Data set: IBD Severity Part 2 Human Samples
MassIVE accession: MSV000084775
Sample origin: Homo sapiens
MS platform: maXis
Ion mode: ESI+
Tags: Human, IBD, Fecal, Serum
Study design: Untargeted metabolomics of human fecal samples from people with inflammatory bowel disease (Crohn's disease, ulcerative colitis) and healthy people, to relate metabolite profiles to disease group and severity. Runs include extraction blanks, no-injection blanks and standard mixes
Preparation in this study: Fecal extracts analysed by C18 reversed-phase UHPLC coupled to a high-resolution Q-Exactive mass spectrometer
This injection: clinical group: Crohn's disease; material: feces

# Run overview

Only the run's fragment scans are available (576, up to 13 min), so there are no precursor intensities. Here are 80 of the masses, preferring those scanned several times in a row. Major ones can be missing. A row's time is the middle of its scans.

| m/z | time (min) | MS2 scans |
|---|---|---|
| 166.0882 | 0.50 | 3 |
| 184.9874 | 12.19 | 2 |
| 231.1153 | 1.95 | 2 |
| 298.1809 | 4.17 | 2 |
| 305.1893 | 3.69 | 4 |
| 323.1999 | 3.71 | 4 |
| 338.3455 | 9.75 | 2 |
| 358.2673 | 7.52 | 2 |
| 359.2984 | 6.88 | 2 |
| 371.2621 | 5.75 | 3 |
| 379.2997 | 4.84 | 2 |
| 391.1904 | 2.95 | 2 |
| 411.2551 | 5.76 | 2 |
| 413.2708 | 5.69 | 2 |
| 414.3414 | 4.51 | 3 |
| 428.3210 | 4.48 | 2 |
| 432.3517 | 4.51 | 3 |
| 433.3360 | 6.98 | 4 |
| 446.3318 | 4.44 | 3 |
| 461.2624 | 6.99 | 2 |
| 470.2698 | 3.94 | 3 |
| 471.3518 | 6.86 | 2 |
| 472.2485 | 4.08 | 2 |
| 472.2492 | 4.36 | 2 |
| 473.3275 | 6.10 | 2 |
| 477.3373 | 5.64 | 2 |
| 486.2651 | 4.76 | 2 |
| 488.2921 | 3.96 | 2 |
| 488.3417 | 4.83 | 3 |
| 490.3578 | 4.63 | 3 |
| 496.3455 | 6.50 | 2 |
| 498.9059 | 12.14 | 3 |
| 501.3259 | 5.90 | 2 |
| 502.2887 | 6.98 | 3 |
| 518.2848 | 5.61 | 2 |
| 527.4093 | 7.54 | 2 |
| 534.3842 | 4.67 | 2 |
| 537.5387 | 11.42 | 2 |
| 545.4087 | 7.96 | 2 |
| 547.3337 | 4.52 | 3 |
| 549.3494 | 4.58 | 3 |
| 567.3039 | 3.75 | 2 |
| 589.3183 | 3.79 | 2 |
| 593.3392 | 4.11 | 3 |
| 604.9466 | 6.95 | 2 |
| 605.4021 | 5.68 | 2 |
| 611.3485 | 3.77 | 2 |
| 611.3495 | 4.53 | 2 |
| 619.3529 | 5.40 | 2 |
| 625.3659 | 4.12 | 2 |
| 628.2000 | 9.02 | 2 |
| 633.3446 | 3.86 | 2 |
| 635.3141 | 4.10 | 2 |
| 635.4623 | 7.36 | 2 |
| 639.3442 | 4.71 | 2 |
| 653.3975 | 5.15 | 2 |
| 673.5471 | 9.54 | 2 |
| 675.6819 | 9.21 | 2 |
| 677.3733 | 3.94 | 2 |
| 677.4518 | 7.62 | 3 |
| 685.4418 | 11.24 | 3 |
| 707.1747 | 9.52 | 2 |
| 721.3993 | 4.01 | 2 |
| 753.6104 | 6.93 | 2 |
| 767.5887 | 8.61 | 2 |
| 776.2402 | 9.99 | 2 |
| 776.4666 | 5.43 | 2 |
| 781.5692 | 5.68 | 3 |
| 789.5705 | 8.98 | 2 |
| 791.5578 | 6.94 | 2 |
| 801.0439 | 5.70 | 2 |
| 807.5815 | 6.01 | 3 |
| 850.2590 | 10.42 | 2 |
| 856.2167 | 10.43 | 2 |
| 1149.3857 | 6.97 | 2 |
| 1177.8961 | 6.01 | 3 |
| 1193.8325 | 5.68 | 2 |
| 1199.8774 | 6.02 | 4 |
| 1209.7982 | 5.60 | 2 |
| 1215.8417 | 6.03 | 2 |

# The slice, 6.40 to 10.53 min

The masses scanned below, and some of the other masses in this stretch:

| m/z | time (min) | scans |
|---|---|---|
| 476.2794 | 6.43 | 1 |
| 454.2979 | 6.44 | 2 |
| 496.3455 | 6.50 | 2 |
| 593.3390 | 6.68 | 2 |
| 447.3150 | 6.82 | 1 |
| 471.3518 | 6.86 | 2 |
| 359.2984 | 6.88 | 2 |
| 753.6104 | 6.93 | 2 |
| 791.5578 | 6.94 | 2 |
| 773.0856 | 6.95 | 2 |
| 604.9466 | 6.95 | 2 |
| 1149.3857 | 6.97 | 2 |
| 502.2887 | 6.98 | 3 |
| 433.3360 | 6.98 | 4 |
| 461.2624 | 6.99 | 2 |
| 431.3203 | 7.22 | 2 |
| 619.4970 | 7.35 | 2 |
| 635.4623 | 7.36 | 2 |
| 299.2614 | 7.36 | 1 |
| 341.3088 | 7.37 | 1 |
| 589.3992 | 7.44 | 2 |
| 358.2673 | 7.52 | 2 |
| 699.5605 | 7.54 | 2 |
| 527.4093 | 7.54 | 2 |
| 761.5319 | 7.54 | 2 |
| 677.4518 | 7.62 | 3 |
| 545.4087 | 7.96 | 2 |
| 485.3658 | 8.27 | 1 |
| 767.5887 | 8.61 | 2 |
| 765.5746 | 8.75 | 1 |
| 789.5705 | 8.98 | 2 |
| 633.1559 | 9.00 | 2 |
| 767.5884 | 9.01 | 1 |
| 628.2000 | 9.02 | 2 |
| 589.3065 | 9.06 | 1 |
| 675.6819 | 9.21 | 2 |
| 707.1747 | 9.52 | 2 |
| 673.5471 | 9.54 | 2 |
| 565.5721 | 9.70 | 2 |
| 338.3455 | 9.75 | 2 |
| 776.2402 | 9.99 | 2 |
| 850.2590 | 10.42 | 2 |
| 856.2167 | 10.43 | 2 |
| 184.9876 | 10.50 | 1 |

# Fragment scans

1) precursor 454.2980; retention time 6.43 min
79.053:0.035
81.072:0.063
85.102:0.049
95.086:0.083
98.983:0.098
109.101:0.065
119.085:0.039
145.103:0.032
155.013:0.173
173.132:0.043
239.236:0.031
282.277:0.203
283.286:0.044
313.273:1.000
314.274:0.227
Likely the lipid LPE 16:0 (C21H44NO7P, [M+H]+).
Fragment ions: 85.102 C6H13+; 95.086 C7H11+; 98.983 H4O4P+; 109.101 C8H13+; 173.132 C13H17+; 282.277 C18H36NO+; 313.273 C19H37O3+

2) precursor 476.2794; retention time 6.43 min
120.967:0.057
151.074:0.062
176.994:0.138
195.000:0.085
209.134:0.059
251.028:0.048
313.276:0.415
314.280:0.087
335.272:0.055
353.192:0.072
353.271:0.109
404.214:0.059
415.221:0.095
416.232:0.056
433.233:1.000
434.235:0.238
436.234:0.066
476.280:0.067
Elutes with scan 1, and together they fit one molecule, C21H44NO7P, as [M+H]+ there and [M+Na]+ here. Tentatively the lipid LPE 16:0 (C21H44NO7P, [M+Na]+).
Fragment ions: 120.967 C2H2O4P+; 151.074 C9H11O2+; 335.272 C18H40O3P+; 415.221 C19H37NaO6P+ (C2H7NO lost); 433.233 C19H39NaO7P+ (C2H5N lost)

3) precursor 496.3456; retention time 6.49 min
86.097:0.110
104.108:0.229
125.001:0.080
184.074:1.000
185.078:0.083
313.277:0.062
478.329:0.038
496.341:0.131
Ion formula C24H51NO7P+; adduct and structure open.
Fragment ions: 86.097 C5H12N+; 104.108 C5H14NO+; 496.341 C24H51NO7P+ (precursor)

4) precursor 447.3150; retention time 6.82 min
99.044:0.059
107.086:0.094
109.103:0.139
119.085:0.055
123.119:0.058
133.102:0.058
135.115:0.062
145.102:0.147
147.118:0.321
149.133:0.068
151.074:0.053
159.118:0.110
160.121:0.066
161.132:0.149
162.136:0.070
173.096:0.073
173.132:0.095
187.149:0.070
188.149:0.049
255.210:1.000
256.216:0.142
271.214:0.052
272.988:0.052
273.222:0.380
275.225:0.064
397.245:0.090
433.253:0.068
Ion C27H43O5+, likely [M+H]+ of C27H42O5; structure open. This scan alone may not settle the call.
Fragment ions: 99.044 C5H7O2+; 107.086 C8H11+; 119.085 C9H11+; 133.102 C10H13+; 135.115 C10H15+; 145.102 C11H13+; 149.133 C11H17+; 151.074 C9H11O2+; 161.132 C12H17+; 173.096 C12H13O+; 173.132 C13H17+; 187.149 C14H19+; 255.210 C19H27+; 273.222 C19H29O+
Structure candidates for C27H42O5 [M+H]+, most likely first: CC1COC2(OC3CC4C5CCC6CC(O)CCC6(C)C5CCC4(C)C3C2C)C(O)C1=O: 0.24; CC1C2C(CC3C4CCC5CC(O)CCC5(C)C4CCC32C)OC12CCC(C(=O)O)CO2 (in silico): 0.03; not listed: 0.73

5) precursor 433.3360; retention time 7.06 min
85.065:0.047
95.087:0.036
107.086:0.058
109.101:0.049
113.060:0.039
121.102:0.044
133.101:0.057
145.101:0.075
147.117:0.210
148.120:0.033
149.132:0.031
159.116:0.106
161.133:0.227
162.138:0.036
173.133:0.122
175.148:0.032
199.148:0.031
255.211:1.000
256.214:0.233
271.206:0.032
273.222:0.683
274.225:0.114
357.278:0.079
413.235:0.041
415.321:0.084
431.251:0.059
[M+H]+ of C27H44O4; a weak lead is Barbourgenin, CC1C2C(CC3C4CCC5CC(O)CCC5(C)C4CCC32C)OC12CCC(CO)CO2 or something close to it.
Fragment ions: 85.065 C5H9O+; 107.086 C8H11+; 109.101 C8H13+; 121.102 C9H13+; 133.101 C10H13+; 145.101 C11H13+; 147.117 C11H15+; 159.116 C12H15+; 161.133 C12H17+; 173.133 C13H17+; 255.211 C19H27+; 273.222 C19H29O+; 357.278 C24H37O2+ (C3H8O2 lost); 415.321 C27H43O3+ (H2O lost)

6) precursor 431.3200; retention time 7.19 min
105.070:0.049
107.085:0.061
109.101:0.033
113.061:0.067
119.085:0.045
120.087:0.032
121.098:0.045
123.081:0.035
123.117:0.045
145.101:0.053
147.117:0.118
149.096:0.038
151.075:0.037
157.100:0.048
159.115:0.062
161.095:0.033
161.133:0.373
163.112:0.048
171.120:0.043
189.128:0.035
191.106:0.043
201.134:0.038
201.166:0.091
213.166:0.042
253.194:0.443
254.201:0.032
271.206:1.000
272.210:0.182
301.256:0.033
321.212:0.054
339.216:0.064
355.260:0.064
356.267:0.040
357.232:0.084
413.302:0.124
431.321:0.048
Ion C27H43O4+, likely [M+H]+ of C27H42O4; structure open. This scan alone may not settle the call.
Fragment ions: 105.070 C8H9+; 107.085 C8H11+; 119.085 C9H11+; 123.117 C9H15+; 145.101 C11H13+; 147.117 C11H15+; 157.100 C12H13+; 159.115 C12H15+; 161.133 C12H17+; 163.112 C11H15O+; 191.106 C12H15O2+; 253.194 C19H25+; 271.206 C19H27O+; 355.260 C24H35O2+ (C3H8O2 lost); 413.302 C27H41O3+ (H2O lost)
Structure candidates for C27H42O4 [M+H]+, most likely first: CC1C2C(CC3C4CCC5CC(O)CCC5(C)C4C=CC32C)OC12CCC(C)(O)CO2: 0.05; 1beta-Hydroxycrabbogenin, C=C1CCC2(OC1)OC1CC3C4CCC5CC(O)CC(O)C5(C)C4CCC3(C)C1C2C: 0.05; not listed: 0.90

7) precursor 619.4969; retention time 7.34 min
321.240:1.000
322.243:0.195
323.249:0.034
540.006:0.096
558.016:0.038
Ion formula probably C36H68NaO6+. This scan alone may not settle the call.

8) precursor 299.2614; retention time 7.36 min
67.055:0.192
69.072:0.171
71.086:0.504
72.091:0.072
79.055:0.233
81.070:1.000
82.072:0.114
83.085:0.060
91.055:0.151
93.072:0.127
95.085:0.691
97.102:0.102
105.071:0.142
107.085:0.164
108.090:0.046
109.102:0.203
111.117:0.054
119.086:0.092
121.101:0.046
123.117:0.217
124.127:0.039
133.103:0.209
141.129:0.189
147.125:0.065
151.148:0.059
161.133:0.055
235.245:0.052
Tentatively the lipid FA 18:1;O (C18H34O3, [M+H]+).
Fragment ions: 67.055 C5H7+; 71.086 C5H11+; 79.055 C6H7+; 81.070 C6H9+; 83.085 C6H11+; 91.055 C7H7+; 95.085 C7H11+; 97.102 C7H13+; 105.071 C8H9+; 107.085 C8H11+; 109.102 C8H13+; 111.117 C8H15+; 119.086 C9H11+; 121.101 C9H13+; 123.117 C9H15+; 151.148 C11H19+; 161.133 C12H17+

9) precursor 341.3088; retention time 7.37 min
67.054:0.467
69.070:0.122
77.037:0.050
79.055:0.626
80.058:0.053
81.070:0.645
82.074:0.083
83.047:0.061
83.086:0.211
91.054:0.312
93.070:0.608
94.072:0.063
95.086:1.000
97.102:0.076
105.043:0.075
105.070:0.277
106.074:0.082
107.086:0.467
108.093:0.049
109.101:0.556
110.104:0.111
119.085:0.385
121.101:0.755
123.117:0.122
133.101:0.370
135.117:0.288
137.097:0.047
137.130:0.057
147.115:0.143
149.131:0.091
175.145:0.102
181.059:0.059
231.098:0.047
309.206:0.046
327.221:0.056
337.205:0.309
Ion C21H41O3+, likely [M+H]+ of C21H40O3; structure open.
Fragment ions: 67.054 C5H7+; 69.070 C5H9+; 77.037 C6H5+; 79.055 C6H7+; 81.070 C6H9+; 83.086 C6H11+; 91.054 C7H7+; 93.070 C7H9+; 95.086 C7H11+; 97.102 C7H13+; 105.070 C8H9+; 107.086 C8H11+; 109.101 C8H13+; 119.085 C9H11+; 121.101 C9H13+; 123.117 C9H15+; 133.101 C10H13+; 135.117 C10H15+; 137.097 C9H13O+; 137.130 C10H17+; 147.115 C11H15+; 149.131 C11H17+; 175.145 C13H19+

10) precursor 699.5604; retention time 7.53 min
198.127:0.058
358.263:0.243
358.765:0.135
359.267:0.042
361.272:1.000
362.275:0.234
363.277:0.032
Ion formula probably C42H76NaO6+.

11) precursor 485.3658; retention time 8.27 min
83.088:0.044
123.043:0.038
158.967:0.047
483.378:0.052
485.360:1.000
Ion formula C29H50NaO4+; adduct and structure open. Another ion of the same compound would help confirm this.

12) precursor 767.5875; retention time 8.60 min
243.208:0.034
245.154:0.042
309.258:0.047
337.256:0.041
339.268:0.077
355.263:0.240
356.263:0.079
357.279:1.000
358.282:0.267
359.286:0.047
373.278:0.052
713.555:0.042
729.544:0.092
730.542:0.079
Ion formula probably C48H79O7+. This scan alone may not settle the call.
Fragment ions: 245.154 C16H21O2+; 309.258 C23H33+; 337.256 C17H37O6+; 339.268 C24H35O+; 355.263 C24H35O2+; 357.279 C24H37O2+
Structure candidates for C48H78O7 [M+H]+, most likely first: CC(CCC(=O)OC1CCC2(C)C(C1)CC(O)C1C2CCC2(C)C(C(C)CCC(=O)O)CCC12)C1CCC2C3C(O)CC4CC(O)CCC4(C)C3CCC12C: 0.07; CC(CCC(=O)OC1CCC2(C)C(CCC3C2CC(O)C2(C)C(C(C)CCC(=O)O)CCC32)C1)C1CCC2C3CCC4CC(O)CCC4(C)C3CC(O)C12C: 0.05; not listed: 0.88

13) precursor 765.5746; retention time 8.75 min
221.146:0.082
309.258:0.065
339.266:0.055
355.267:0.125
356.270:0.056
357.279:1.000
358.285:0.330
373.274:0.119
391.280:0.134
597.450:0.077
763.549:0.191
Ion C48H77O7+, likely [M+H]+ of C48H76O7; structure open. Likely class: Steroids and steroid derivatives.
Fragment ions: 309.258 C23H33+; 339.266 C24H35O+; 357.279 C24H37O2+; 373.274 C24H37O3+; 391.280 C24H39O4+; 597.450 C38H61O5+
Structure candidates for C48H76O7 [M+H]+, most likely first: CC(CCC(=O)OC1CCC2(C)C(CCC3C2CC(O)C2(C)C(C(C)CCC(=O)O)CCC32)C1)C1CCC2C3CCC4CC(O)CCC4(C)C3CC(=O)C12C: 0.19; CC(CCC(=O)OC1CCC2(C)C(C1)CC(O)C1C2CCC2(C)C(C(C)CCC(=O)O)CCC12)C1CCC2C3C(=O)CC4CC(O)CCC4(C)C3CCC12C: 0.16; CC(CCC(=O)O)C1CCC2C3C(O)CC4CC(OC(=O)CCC(C)C5CCC6C7CCC8CC(O)CCC8(C)C7CC(=O)C56C)CCC4(C)C3CCC12C (in silico): 0.03; not listed: 0.62

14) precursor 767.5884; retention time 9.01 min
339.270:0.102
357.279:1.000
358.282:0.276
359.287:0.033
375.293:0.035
Ion C48H79O7+, likely [M+H]+ of C48H78O7; structure open.
Fragment ions: 339.270 C24H35O+; 357.279 C24H37O2+
Structure candidates for C48H78O7 [M+H]+, most likely first: CC(CCC(=O)OC1CCC2(C)C(C1)CC(O)C1C2CCC2(C)C(C(C)CCC(=O)O)CCC12)C1CCC2C3C(O)CC4CC(O)CCC4(C)C3CCC12C: 0.12; CC(CCC(=O)OC1CCC2(C)C(CCC3C2CC(O)C2(C)C(C(C)CCC(=O)O)CCC32)C1)C1CCC2C3CCC4CC(O)CCC4(C)C3CC(O)C12C: 0.08; CC(CCC(=O)O)C1CCC2C3C(O)CC4CC(OC(=O)CCC(C)C5CCC6C7CCC8CC(O)CCC8(C)C7CC(O)C56C)CCC4(C)C3CCC12C: 0.03; CC(CCC(=O)OC1CCC2(C)C(C1)CC(O)C1C2CCC2(C)C(C(C)CCC(=O)O)CCC12)C1CCC2C3CC(O)C4CC(O)CCC4(C)C3CCC12C: 0.03; CC(CCC(=O)OC1CC2CC(O)CCC2(C)C2CCC3(C)C(C(C)CCC(=O)O)CCC3C12)C1CCC2C3C(O)CC4CC(O)CCC4(C)C3CCC12C: 0.03; not listed: 0.71

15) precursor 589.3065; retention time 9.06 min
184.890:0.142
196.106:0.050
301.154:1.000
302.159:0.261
Ion formula probably C33H41N4O6+.
Fragment ions: 196.106 C9H14N3O2+
Structure candidates for C33H40N4O6 [M+H]+, most likely first: CCC1=C(C)C(=Cc2[nH]c(Cc3[nH]c(C=C4NC(=O)C(C)=C4CC)c(C)c3CCC(=O)O)c(CCC(=O)O)c2C)NC1=O: 0.39; CCC1=C(C)C(=O)NC1=Cc1[nH]c(Cc2[nH]c(CC3=NC(=O)C(C)=C3CC)c(CCC(=O)O)c2C)c(C)c1CCC(=O)O: 0.04; not listed: 0.57

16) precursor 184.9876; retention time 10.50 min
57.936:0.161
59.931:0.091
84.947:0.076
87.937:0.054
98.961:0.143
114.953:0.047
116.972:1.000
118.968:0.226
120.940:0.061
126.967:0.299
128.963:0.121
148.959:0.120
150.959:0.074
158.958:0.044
Likely inorganic or metal-containing ion.

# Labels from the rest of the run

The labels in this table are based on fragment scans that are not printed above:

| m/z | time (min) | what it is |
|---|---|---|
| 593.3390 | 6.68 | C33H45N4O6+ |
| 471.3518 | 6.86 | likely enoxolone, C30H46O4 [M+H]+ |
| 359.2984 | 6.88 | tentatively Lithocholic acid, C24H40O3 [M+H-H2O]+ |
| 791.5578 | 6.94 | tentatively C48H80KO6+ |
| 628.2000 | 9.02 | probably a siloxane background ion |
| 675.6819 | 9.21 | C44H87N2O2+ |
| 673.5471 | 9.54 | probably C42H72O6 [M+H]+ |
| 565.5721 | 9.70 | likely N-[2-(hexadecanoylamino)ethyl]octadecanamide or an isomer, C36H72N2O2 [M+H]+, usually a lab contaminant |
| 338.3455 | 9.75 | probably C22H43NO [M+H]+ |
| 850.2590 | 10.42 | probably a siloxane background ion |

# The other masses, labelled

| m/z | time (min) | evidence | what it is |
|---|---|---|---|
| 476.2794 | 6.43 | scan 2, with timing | probably [M+Na]+ of the molecule that gives 454.2979 (likely LPE 16:0) |
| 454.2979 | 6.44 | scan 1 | likely LPE 16:0, C21H44NO7P [M+H]+ |
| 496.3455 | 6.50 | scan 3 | C24H51NO7P+ |
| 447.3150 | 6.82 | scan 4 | probably C27H42O5 [M+H]+ |
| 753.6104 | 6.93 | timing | probably [2M+H]+ of the molecule that gives 359.2984 (tentatively Lithocholic acid) |
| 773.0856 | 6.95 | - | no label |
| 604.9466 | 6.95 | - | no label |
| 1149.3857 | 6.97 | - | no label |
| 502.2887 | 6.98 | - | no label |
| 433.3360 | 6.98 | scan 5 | tentatively Barbourgenin or an isomer, C27H44O4 [M+H]+ |
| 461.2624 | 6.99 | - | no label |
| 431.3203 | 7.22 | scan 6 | probably C27H42O4 [M+H]+ |
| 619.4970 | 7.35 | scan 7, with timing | probably [2M+Na]+ of the molecule that gives 299.2614 (tentatively FA 18:1;O) |
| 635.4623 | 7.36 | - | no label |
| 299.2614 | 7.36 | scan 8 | tentatively FA 18:1;O, C18H34O3 [M+H]+ |
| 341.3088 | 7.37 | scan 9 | probably C21H40O3 [M+H]+ |
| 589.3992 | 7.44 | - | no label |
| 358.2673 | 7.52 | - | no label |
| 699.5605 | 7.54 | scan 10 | tentatively C42H76NaO6+ |
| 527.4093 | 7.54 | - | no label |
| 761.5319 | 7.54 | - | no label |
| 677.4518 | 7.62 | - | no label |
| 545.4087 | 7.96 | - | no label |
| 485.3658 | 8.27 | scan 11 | probably C29H50NaO4+ |
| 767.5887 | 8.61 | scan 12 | tentatively C48H79O7+ |
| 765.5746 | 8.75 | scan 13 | probably C48H76O7 [M+H]+ |
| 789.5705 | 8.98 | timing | probably [M+Na]+ of the molecule that gives 767.5884 (C48H78O7) |
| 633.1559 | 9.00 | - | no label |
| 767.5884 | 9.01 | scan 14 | probably C48H78O7 [M+H]+ |
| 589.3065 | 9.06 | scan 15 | tentatively C33H41N4O6+ |
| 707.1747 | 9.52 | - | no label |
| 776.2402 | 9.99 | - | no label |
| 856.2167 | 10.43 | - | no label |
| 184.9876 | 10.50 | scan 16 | probably an inorganic or metal-containing ion |

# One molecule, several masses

- At 6.44 min, 2 masses probably come from one molecule, likely LPE 16:0 (C21H44NO7P): 454.2979 [M+H]+ and 476.2794 [M+Na]+.
- At 6.88 min, 2 masses probably come from one molecule, tentatively Lithocholic acid (C24H40O3): 359.2984 [M+H-H2O]+ and 753.6104 [2M+H]+.
- At 7.36 min, 2 masses probably come from one molecule, tentatively FA 18:1;O (C18H34O3): 299.2614 [M+H]+ and 619.4970 [2M+Na]+.
- At 9.01 min, 2 masses probably come from one molecule, C48H78O7: 767.5884 [M+H]+ and 789.5705 [M+Na]+.